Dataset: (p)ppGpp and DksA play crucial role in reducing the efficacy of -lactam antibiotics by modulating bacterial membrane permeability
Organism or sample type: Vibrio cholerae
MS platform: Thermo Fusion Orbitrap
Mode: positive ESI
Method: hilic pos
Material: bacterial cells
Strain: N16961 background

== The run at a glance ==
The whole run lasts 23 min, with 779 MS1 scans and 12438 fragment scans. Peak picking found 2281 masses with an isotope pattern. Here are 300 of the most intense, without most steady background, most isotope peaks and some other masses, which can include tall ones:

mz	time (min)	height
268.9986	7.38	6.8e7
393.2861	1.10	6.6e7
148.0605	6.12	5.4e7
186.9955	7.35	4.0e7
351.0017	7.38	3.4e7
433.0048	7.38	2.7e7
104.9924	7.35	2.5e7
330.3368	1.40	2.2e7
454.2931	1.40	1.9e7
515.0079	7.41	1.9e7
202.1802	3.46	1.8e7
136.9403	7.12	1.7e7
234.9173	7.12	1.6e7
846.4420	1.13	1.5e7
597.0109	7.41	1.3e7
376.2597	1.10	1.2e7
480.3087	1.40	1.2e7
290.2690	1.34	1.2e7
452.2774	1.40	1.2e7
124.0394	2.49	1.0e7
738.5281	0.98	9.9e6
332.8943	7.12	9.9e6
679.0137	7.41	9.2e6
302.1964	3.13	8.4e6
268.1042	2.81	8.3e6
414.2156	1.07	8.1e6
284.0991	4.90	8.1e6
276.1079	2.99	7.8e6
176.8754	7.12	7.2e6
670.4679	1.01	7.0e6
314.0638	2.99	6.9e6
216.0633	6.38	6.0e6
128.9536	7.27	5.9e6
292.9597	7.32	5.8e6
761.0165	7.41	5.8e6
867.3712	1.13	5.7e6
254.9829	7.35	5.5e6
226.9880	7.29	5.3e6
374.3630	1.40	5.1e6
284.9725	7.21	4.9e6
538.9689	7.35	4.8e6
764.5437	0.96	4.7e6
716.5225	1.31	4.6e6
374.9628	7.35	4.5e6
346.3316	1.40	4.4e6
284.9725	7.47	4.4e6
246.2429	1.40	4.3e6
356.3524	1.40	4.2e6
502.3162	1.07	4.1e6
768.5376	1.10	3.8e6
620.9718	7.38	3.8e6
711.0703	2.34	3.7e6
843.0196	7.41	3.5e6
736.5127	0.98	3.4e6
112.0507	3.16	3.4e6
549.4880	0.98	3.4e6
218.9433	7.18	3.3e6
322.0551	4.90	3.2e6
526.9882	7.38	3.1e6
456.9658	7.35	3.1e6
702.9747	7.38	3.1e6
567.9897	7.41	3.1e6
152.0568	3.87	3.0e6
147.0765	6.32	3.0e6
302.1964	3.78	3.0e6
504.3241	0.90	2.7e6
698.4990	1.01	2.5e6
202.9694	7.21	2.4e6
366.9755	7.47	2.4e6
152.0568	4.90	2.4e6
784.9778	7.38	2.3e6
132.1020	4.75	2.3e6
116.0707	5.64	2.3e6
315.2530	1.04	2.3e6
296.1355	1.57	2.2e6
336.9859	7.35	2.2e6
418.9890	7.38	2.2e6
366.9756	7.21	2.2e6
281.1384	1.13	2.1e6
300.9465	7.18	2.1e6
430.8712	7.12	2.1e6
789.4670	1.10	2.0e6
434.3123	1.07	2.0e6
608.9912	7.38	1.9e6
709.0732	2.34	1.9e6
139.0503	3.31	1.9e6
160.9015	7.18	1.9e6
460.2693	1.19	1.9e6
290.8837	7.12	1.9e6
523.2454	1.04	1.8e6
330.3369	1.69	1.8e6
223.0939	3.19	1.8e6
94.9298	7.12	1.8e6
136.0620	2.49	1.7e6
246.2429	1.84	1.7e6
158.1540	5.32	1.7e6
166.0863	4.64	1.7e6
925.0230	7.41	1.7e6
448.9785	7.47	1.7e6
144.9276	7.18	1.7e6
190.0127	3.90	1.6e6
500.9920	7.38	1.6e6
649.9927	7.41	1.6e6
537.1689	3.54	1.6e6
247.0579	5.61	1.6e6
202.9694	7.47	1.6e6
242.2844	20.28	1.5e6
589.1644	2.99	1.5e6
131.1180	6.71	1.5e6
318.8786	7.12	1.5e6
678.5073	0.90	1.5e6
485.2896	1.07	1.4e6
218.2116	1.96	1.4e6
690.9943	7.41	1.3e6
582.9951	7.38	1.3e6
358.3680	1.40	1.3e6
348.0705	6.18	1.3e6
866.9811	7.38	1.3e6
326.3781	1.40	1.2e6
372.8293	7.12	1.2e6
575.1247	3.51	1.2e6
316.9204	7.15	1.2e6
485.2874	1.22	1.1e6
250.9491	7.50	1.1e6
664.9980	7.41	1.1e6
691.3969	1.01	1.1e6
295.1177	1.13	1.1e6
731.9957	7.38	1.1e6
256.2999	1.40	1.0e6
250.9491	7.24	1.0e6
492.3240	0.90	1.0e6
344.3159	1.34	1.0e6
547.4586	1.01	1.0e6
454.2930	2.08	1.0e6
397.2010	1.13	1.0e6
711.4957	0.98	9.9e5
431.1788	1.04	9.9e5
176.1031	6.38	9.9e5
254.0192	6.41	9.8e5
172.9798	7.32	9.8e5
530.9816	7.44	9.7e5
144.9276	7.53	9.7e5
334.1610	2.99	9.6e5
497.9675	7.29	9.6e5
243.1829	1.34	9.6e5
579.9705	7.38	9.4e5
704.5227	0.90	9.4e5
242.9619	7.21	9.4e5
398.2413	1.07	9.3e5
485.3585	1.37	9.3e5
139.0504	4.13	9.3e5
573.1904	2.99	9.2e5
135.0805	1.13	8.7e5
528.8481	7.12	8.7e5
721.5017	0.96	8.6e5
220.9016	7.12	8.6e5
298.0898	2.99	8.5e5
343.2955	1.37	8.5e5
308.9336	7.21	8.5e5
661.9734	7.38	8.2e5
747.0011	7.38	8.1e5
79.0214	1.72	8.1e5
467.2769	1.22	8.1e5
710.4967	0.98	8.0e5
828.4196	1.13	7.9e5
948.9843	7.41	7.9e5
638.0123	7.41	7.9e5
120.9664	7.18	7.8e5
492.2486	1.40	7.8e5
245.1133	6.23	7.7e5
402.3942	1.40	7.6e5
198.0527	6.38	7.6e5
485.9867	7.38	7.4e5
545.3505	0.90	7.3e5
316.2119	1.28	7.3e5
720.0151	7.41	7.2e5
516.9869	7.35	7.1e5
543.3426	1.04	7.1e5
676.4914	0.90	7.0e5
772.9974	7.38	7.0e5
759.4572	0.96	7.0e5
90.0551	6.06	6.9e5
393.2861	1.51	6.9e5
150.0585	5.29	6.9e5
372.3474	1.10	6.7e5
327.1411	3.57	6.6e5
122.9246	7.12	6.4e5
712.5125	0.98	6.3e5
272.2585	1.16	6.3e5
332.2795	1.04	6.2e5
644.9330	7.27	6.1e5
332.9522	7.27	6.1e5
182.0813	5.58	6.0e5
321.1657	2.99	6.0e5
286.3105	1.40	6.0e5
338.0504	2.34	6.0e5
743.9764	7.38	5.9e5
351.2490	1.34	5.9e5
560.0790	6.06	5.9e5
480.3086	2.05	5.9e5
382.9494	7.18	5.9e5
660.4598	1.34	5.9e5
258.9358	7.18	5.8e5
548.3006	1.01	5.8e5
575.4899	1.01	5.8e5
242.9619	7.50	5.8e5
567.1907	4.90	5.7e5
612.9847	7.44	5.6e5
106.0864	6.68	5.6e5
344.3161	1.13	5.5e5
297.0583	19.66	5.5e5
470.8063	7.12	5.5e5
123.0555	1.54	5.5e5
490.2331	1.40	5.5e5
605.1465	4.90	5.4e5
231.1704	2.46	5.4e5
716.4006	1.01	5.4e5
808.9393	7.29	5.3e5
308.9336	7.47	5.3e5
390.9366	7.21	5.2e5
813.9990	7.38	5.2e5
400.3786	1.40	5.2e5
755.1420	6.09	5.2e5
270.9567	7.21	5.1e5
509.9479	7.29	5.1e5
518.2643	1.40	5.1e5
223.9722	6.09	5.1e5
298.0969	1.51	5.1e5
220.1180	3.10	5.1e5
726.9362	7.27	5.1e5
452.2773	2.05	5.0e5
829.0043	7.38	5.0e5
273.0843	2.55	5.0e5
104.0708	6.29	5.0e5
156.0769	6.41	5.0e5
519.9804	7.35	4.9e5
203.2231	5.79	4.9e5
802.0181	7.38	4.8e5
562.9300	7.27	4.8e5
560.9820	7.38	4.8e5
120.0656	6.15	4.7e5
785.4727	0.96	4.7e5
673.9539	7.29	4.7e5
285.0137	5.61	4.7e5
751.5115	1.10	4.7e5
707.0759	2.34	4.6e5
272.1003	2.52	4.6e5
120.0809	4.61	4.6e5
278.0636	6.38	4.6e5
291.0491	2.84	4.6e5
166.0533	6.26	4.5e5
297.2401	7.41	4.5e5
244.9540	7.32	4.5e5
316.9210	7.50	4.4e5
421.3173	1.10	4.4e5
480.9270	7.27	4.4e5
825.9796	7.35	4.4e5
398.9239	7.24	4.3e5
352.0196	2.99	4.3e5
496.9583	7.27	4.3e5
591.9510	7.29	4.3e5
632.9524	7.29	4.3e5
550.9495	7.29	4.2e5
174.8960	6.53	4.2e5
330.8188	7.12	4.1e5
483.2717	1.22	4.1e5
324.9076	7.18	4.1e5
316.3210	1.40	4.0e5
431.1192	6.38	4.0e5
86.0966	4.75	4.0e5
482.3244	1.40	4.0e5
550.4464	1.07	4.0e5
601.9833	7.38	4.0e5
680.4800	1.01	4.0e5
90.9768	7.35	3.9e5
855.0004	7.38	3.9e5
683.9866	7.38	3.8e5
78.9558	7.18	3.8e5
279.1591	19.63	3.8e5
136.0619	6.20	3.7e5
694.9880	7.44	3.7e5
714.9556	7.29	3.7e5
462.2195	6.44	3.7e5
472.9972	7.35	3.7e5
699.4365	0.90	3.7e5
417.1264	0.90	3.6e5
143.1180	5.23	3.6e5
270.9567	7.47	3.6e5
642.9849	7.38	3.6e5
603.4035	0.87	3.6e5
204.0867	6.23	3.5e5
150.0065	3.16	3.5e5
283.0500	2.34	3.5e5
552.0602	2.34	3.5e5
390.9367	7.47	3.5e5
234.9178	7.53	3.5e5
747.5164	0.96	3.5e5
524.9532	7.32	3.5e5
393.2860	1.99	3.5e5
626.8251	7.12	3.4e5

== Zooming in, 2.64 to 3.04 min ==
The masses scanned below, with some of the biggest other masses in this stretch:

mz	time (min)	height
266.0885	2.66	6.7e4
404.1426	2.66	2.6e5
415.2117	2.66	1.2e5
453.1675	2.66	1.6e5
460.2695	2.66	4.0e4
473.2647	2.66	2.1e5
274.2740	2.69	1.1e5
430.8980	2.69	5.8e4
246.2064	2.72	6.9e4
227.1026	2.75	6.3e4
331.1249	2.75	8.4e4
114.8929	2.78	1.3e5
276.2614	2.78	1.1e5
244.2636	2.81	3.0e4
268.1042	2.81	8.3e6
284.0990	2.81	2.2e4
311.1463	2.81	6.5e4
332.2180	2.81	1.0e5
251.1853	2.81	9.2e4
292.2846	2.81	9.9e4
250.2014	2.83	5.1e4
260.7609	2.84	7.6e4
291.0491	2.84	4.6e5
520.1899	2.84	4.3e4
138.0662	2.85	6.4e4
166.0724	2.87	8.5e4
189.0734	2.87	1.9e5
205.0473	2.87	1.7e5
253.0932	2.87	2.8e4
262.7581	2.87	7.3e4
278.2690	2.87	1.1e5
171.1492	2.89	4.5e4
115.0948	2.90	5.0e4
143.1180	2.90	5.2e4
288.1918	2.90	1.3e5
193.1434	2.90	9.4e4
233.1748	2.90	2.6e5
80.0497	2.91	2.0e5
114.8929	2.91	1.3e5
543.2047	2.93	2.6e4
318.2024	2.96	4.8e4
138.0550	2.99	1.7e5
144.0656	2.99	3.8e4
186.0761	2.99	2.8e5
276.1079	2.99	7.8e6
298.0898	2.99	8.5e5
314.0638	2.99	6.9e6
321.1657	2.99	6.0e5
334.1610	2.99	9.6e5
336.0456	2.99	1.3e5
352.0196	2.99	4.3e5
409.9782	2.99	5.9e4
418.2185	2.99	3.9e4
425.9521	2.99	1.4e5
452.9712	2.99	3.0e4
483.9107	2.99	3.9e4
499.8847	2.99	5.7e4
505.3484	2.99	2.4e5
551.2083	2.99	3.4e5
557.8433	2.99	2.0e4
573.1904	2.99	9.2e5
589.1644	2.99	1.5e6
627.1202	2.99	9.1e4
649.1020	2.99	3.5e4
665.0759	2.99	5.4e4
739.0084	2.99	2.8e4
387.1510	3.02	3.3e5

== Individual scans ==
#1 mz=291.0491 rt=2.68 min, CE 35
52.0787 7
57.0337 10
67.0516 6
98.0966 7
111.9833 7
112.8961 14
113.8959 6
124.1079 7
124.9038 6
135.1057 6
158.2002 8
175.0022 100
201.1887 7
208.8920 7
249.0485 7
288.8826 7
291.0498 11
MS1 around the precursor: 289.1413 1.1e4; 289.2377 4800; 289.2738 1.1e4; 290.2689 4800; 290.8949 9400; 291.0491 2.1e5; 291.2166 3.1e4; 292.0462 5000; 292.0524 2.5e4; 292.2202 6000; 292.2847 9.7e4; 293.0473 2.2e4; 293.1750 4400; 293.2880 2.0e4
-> Ranked ion formulas (unconfirmed): C8H12N4O6P+ 0.25.

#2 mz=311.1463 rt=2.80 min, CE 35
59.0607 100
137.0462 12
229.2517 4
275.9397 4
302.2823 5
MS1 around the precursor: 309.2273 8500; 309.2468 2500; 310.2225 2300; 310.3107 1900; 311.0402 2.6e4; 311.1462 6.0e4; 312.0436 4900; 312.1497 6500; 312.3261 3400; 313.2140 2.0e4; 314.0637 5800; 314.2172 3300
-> No annotation.

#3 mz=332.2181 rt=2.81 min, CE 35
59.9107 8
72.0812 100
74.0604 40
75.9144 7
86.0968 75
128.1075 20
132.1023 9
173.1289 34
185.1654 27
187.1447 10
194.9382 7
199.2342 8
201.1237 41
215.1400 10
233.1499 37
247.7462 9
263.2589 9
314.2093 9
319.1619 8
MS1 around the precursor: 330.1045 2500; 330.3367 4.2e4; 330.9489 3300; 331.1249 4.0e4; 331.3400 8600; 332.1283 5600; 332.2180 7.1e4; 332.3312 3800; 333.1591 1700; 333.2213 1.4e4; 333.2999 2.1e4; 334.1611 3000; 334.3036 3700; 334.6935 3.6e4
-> Ion C15H30N3O5+, likely [M+H]+ of C15H29N3O5; structure open. Estimated probability 0.95.
Structure candidates for C15H29N3O5 [M+H]+, most likely first: Leu-Thr-Val, CC(C)CC(N)C(=O)NC(C(=O)NC(C(=O)O)C(C)C)C(C)O (7%); Val-Thr-Leu, CC(C)CC(NC(=O)C(NC(=O)C(N)C(C)C)C(C)O)C(=O)O (7%); other (86%)
Peak formulas, by exact mass: m/z 72.0812 C4H10N+; m/z 74.0604 C3H8NO+; m/z 86.0968 C5H12N+; m/z 128.1075 C7H14NO+; m/z 132.1023 C6H14NO2+; m/z 173.1289 C8H17N2O2+; m/z 185.1654 C10H21N2O+; m/z 187.1447 C9H19N2O2+; m/z 201.1237 C9H17N2O3+; m/z 215.1400 C10H19N2O3+; m/z 233.1499 C10H21N2O4+; m/z 314.2093 C15H28N3O4+

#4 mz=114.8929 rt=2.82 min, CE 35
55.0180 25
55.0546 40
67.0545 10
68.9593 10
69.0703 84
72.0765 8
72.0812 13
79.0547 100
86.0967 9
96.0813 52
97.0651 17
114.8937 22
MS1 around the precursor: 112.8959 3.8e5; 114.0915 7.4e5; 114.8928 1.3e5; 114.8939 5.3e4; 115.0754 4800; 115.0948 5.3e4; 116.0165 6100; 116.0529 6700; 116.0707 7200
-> Unknown.

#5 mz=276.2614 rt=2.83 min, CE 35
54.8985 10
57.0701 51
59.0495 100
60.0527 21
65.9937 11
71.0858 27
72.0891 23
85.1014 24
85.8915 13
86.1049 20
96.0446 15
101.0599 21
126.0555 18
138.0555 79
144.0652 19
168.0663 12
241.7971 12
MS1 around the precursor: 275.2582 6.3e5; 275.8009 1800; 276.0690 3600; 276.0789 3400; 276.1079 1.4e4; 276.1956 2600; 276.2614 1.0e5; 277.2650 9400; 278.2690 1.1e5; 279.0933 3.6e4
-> Composition C16H35O3+; not identified further. The selected precursor is its M+1 isotope peak.

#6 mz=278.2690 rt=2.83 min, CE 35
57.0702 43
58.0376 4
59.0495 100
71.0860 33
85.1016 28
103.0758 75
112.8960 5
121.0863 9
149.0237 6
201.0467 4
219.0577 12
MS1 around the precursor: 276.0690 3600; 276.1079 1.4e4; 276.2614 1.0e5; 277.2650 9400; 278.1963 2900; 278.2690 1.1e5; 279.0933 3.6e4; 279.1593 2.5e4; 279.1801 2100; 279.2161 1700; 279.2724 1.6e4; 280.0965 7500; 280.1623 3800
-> [M+NH4]+ of C15H32O3; a weak lead is 1-[2-(2-methoxyethoxy)ethoxy]decane, CCCCCCCCCCOCCOCCOC or something close to it. Estimated probability 0.52. Likely class: Organooxygen compounds.
Peak formulas, by exact mass: m/z 57.0702 C4H9+; m/z 59.0495 C3H7O+; m/z 71.0860 C5H11+; m/z 85.1016 C6H13+; m/z 103.0758 C5H11O2+; m/z 121.0863 C5H13O3+

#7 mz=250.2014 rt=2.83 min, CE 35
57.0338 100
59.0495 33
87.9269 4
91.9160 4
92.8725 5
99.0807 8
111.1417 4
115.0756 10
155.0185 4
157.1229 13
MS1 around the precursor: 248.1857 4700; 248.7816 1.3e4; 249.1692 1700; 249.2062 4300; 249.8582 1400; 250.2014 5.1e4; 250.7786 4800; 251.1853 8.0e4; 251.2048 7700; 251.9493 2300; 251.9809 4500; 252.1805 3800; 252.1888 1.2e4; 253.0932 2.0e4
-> Best ion formula, uncertain: C12H28NO4+. Estimated probability 0.67.
Structure candidates for C12H24O4 [M+NH4]+, most likely first: C=CCOCC(C)OCC(C)OCC(C)O (31%); 2-[2-(2-prop-2-enoxypropoxy)propoxy]propan-1-ol, C=CCOC(C)COC(C)COC(C)CO (5%); other (64%)
Peak formulas, by exact mass: m/z 57.0338 C3H5O+; m/z 59.0495 C3H7O+; m/z 99.0807 C6H11O+; m/z 115.0756 C6H11O2+; m/z 157.1229 C9H17O2+

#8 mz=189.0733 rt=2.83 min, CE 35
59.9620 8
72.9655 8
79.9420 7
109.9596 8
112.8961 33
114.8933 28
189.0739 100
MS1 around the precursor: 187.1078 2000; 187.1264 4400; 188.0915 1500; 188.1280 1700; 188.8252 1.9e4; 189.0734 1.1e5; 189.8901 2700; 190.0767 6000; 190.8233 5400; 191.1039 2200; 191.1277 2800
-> Best ion formula, uncertain: C6H14NaO5+. Another ion of the same compound would help confirm this.

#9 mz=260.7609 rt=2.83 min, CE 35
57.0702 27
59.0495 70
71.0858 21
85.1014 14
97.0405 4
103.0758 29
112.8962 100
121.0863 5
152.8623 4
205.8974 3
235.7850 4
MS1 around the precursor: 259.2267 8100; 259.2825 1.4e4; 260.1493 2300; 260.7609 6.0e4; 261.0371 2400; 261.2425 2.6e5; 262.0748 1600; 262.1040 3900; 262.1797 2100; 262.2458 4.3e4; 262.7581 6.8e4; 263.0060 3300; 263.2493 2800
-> Unknown. The spectrum may be mixed.

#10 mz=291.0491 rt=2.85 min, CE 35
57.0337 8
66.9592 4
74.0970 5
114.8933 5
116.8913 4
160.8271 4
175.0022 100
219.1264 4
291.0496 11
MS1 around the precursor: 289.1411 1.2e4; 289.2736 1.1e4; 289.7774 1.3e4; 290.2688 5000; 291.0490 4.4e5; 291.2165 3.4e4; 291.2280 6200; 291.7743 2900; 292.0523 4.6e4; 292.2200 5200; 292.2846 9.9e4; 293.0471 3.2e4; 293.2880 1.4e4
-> Ranked ion formulas (unconfirmed): C8H12N4O6P+ 0.61. Top candidate: [M+H]+ of C8H11N4O6P.

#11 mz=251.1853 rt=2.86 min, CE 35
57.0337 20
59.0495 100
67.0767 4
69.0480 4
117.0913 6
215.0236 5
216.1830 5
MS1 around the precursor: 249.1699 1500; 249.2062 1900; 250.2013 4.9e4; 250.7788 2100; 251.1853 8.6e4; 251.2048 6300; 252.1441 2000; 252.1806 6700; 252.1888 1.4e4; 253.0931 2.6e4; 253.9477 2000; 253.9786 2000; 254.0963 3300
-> [M+H]+ of C12H26O5; a weak lead is Tetrapropylene glycol, CC(O)COC(C)COC(C)COC(C)CO or something close to it. Estimated probability 0.51. Likely class: Organooxygen compounds.
Structure candidates for C12H26O5 [M+H]+, most likely first: Tetrapropylene glycol, CC(O)COC(C)COC(C)COC(C)CO (38%); CC(O)COCC(C)OC(C)COCC(C)O (7%); 1-[2-[2-(2-hydroxypropoxy)propoxy]propoxy]propan-2-ol, CC(O)COCC(C)OCC(C)OCC(C)O (6%); 3-[3-[3-(3-hydroxypropoxy)propoxy]propoxy]propan-1-ol, OCCCOCCCOCCCOCCCO (4%); other (45%)
Peak formulas, by exact mass: m/z 57.0337 C3H5O+; m/z 59.0495 C3H7O+; m/z 117.0913 C6H13O2+

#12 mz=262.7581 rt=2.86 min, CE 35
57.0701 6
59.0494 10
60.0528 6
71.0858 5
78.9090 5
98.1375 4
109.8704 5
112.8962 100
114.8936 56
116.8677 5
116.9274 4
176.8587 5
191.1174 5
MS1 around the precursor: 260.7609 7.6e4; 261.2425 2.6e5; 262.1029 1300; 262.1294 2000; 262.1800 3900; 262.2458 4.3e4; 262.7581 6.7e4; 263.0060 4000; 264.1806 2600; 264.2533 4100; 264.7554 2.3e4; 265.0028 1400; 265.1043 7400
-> Likely inorganic or metal-containing ion. A better scan would help confirm this. Estimated probability 0.78.

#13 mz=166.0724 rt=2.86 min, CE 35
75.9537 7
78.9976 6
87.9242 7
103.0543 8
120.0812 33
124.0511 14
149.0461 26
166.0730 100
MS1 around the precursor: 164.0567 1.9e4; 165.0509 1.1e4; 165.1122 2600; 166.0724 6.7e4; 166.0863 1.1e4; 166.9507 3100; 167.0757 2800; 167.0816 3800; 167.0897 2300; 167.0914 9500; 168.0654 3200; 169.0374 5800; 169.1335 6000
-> Tentatively 7-MeG, Cn1cnc2nc(N)nc(O)c21 (C6H7N5O, [M+H]+).

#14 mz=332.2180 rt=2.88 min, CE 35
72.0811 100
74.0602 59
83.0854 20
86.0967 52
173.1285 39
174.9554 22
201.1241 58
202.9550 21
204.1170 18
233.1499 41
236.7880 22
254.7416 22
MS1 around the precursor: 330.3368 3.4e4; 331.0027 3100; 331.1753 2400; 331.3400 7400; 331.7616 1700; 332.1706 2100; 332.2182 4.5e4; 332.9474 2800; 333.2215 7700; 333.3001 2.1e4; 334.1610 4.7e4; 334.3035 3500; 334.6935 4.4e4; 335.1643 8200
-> Ion C15H30N3O5+, likely [M+H]+ of C15H29N3O5; structure open. Estimated probability 0.94. Likely class: Polypeptides.
Structure candidates for C15H29N3O5 [M+H]+, most likely first: Val-Thr-Leu, CC(C)CC(NC(=O)C(NC(=O)C(N)C(C)C)C(C)O)C(=O)O (16%); Val-Thr-Ile, CCC(C)C(NC(=O)C(NC(=O)C(N)C(C)C)C(C)O)C(=O)O (6%); other (78%)
Peak formulas, by exact mass: m/z 72.0811 C4H10N+; m/z 74.0602 C3H8NO+; m/z 83.0854 C6H11+; m/z 86.0967 C5H12N+; m/z 173.1285 C8H17N2O2+; m/z 201.1241 C9H17N2O3+; m/z 233.1499 C10H21N2O4+

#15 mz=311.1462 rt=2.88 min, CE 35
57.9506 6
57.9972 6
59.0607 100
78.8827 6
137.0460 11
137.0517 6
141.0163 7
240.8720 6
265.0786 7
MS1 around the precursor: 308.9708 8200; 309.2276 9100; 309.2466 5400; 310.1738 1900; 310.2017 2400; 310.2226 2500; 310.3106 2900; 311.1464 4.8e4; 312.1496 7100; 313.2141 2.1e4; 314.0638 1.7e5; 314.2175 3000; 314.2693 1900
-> Not annotated.

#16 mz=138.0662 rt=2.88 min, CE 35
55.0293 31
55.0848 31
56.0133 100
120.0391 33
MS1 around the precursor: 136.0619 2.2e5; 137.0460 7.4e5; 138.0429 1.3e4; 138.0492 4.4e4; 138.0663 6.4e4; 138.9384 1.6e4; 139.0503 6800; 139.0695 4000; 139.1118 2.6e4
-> Ion C6H8N3O+, likely [M+H]+ of C6H7N3O; structure open. Estimated probability 0.72. The spectrum may be mixed.
Structure candidates for C6H7N3O [M+H]+, most likely first: 2-ethyl-4H-imidazo[4,5-d][1,3]oxazole, CCc1nc2[nH]cnc2o1 (28%); 3-ethyl-5-hydroxyimidazole-4-carbonitrile, CCn1cnc(O)c1C#N (5%); 1-ethyl-4-hydroxypyrazole-3-carbonitrile, CCn1cc(O)c(C#N)n1 (4%); other (63%)
Peak formulas, by exact mass: m/z 55.0293 C2H3N2+; m/z 56.0133 C2H2NO+

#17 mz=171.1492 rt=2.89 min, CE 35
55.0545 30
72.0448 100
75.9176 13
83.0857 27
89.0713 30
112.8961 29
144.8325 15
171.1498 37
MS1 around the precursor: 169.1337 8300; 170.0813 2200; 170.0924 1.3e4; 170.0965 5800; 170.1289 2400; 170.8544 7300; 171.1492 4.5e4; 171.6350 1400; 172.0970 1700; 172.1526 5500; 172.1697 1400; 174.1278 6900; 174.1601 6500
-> Tentatively 3-Cyclohexyl-1,1-dimethylurea, CN(C)C(=O)NC1CCCCC1 (C9H18N2O, [M+H]+). Estimated probability 0.59.
Structure candidates for C9H18N2O [M+H]+, most likely first: 3-Cyclohexyl-1,1-dimethylurea, CN(C)C(=O)NC1CCCCC1 (59%); N,N,4,4,6-pentamethyl-5,6-dihydro-1,3-oxazin-2-amine, CC1CC(C)(C)N=C(N(C)C)O1 (5%); other (36%)
Peak formulas, by exact mass: m/z 55.0545 C4H7+; m/z 72.0448 C3H6NO+; m/z 83.0857 C6H11+; m/z 89.0713 C3H9N2O+; m/z 171.1498 C9H19N2O+ precursor

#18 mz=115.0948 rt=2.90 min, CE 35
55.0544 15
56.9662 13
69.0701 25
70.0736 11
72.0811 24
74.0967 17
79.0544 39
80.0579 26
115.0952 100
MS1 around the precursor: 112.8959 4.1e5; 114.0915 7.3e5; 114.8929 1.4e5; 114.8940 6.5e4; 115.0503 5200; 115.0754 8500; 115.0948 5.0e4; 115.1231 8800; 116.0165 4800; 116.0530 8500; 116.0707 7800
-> Tentatively Caprolactam, OC1=NCCCCC1 (C6H11NO, [M+H]+). The selected precursor is its M+1 isotope peak. Estimated probability 0.68. The spectrum may be mixed.

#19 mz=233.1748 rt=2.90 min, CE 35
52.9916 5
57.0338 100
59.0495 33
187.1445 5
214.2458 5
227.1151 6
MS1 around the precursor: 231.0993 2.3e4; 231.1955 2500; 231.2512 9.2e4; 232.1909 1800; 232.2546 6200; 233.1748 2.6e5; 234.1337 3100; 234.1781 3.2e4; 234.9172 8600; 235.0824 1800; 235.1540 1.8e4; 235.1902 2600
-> Composition C12H25O4+; not identified further. Estimated probability 0.92.
Structure candidates, most likely first: Tetrapropylene glycol, CC(O)COC(C)COC(C)COC(C)CO as [M+H-H2O]+ (5%); 3-[3-(3-prop-2-enoxypropoxy)propoxy]propan-1-ol, C=CCOCCCOCCCOCCCO as [M+H]+ (4%); CC=COC(C)COCC(C)OCC(C)O as [M+H]+ (in silico) (3%); other (88%)
Peak formulas, by exact mass: m/z 57.0338 C3H5O+; m/z 59.0495 C3H7O+

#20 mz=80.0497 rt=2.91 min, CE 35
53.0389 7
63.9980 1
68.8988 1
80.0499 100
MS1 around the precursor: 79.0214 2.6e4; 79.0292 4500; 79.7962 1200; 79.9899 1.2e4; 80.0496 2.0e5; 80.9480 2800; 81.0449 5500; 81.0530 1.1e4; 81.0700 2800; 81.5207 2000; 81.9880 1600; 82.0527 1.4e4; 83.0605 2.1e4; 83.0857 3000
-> Composition C5H6N+; not identified further. May be an in-source fragment. Estimated probability 1.00.
Peak formulas, by exact mass: m/z 53.0389 C4H5+; m/z 80.0499 C5H6N+ precursor

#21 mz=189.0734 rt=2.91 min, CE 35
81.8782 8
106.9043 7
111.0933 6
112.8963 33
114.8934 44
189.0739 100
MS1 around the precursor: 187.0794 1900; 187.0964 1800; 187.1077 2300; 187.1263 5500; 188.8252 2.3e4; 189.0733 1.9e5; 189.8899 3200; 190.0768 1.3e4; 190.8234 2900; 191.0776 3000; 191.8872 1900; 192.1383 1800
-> Best ion formula, uncertain: C6H14NaO5+. Another ion of the same compound would help confirm this.

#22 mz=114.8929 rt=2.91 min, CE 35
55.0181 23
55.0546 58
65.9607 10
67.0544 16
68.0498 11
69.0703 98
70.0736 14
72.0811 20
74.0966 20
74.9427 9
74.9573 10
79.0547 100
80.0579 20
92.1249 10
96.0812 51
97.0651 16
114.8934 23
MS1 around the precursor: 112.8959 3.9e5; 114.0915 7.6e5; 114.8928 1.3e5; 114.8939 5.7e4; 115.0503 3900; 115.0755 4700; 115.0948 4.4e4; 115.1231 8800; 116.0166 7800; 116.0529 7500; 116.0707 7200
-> Unassigned.

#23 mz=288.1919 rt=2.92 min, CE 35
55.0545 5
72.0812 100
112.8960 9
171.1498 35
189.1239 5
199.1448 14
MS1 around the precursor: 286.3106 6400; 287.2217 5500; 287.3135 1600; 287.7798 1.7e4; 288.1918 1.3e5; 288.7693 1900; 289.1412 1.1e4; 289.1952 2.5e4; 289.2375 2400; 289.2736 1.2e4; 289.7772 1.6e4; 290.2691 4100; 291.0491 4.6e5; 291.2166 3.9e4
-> Ion C13H26N3O4+, likely [M+H]+ of C13H25N3O4; structure open. Estimated probability 0.97.
Structure candidates for C13H25N3O4 [M+H]+, most likely first: Val-Val-Ala, CC(NC(=O)C(NC(=O)C(N)C(C)C)C(C)C)C(=O)O (27%); Val-Ala-Val, CC(NC(=O)C(N)C(C)C)C(=O)NC(C(=O)O)C(C)C (7%); other (66%)
Peak formulas, by exact mass: m/z 55.0545 C4H7+; m/z 72.0812 C4H10N+; m/z 171.1498 C9H19N2O+; m/z 189.1239 C8H17N2O3+; m/z 199.1448 C10H19N2O2+

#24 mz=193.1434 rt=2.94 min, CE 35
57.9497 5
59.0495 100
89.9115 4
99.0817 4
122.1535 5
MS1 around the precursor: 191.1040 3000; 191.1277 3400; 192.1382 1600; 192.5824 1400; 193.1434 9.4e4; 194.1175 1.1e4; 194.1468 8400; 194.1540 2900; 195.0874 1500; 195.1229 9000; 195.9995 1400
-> Composition C9H21O4+; not identified further. Estimated probability 0.98.
Peak formulas, by exact mass: m/z 59.0495 C3H7O+; m/z 99.0817 C6H11O+

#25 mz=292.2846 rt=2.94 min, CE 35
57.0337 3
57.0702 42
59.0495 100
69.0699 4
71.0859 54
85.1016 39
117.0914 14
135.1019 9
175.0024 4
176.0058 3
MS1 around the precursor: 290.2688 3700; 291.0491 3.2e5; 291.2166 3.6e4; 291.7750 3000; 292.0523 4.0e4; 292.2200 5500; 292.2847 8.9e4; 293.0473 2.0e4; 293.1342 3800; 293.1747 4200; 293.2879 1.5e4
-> Ion C16H38NO3+, likely [M+NH4]+ of C16H34O3; structure open. Estimated probability 0.95.
Peak formulas, by exact mass: m/z 57.0702 C4H9+; m/z 59.0495 C3H7O+; m/z 71.0859 C5H11+; m/z 85.1016 C6H13+; m/z 117.0914 C6H13O2+; m/z 135.1019 C6H15O3+

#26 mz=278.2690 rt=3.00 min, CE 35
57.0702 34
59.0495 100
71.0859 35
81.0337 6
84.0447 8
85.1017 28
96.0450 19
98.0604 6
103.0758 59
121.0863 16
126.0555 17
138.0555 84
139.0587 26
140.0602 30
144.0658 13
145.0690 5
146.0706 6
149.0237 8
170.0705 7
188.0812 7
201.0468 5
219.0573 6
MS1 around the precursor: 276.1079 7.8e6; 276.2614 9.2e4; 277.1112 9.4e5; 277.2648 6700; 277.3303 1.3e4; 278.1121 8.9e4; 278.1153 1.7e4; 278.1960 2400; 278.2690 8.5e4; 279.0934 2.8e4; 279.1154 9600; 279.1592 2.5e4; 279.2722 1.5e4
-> [M+NH4]+ of C15H32O3; a weak lead is 1-[2-(2-methoxyethoxy)ethoxy]decane, CCCCCCCCCCOCCOCCOC or something close to it. Estimated probability 0.63. The spectrum may be mixed.
Peak formulas, by exact mass: m/z 57.0702 C4H9+; m/z 59.0495 C3H7O+; m/z 71.0859 C5H11+; m/z 85.1017 C6H13+; m/z 103.0758 C5H11O2+; m/z 121.0863 C5H13O3+

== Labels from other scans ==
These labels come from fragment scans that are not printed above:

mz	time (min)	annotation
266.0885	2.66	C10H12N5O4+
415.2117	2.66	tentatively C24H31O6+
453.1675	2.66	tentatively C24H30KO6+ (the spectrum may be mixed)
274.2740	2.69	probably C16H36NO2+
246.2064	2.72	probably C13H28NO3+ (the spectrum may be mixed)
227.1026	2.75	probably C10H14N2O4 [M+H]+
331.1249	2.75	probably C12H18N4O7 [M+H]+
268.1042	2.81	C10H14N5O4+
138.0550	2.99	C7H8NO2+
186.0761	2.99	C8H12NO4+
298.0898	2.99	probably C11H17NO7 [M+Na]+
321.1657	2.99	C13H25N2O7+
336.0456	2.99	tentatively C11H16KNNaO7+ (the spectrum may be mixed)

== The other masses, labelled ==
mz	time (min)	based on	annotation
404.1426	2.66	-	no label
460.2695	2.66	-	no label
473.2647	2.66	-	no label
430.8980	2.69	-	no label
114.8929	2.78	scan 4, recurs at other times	no label (perhaps background, or a peak's tail)
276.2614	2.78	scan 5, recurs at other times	perhaps an isotope peak of C16H35O3+ (perhaps background, or a peak's tail)
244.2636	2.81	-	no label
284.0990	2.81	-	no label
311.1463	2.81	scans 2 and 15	no label
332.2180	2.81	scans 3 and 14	probably C15H29N3O5 [M+H]+
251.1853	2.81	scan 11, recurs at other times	tentatively Tetrapropylene glycol or an isomer, C12H26O5 [M+H]+, usually a lab contaminant (perhaps background, or a peak's tail)
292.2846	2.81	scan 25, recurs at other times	probably C16H34O3 [M+NH4]+ (perhaps background, or a peak's tail)
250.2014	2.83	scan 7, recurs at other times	tentatively C12H28NO4+ (perhaps background, or a peak's tail)
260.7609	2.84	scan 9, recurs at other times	no label (perhaps background, or a peak's tail)
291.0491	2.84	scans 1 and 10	no label
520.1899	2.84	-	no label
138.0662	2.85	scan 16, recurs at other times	probably C6H7N3O [M+H]+ (the spectrum may be mixed) (perhaps background, or a peak's tail)
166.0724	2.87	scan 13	tentatively 7-MeG, C6H7N5O [M+H]+
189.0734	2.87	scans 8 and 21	tentatively C6H14NaO5+
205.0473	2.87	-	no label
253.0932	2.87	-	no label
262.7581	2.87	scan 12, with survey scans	probably an isotope peak of 260.7609
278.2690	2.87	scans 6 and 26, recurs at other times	tentatively 1-[2-(2-methoxyethoxy)ethoxy]decane or an isomer, C15H32O3 [M+NH4]+, usually a lab contaminant (perhaps background, or a peak's tail)
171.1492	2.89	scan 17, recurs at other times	tentatively 3-Cyclohexyl-1,1-dimethylurea, C9H18N2O [M+H]+ (perhaps background, or a peak's tail)
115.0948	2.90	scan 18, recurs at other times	perhaps an isotope peak of C6H12NO+ (perhaps background, or a peak's tail)
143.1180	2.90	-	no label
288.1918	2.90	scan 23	probably C13H25N3O4 [M+H]+
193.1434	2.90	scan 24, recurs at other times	C9H21O4+ (perhaps background, or a peak's tail)
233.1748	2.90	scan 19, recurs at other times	C12H25O4+ (perhaps background, or a peak's tail)
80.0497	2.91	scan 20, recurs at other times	C5H6N+ (perhaps background, or a peak's tail)
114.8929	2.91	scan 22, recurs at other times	no label (perhaps background, or a peak's tail)
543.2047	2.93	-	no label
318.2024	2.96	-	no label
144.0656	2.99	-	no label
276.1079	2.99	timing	probably [M+H]+ of the molecule that gives 298.0898 (C11H17NO7)
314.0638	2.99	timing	probably [M+K]+ of the molecule that gives 298.0898 (C11H17NO7)
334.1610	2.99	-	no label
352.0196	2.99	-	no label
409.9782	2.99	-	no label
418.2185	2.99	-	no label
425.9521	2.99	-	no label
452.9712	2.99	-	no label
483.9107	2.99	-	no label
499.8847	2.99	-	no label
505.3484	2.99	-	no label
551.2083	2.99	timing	probably [2M+H]+ of the molecule that gives 298.0898 (C11H17NO7)
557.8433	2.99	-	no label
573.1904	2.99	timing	probably [2M+Na]+ of the molecule that gives 298.0898 (C11H17NO7)
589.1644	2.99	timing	probably [2M+K]+ of the molecule that gives 298.0898 (C11H17NO7)
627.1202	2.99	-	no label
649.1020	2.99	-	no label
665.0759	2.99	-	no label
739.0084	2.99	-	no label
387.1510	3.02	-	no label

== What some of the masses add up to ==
- At 2.99 min, 6 masses probably come from one molecule, C11H17NO7: 298.0898 [M+Na]+, 276.1079 [M+H]+, 314.0638 [M+K]+, 551.2083 [2M+H]+, 573.1904 [2M+Na]+ and 589.1644 [2M+K]+.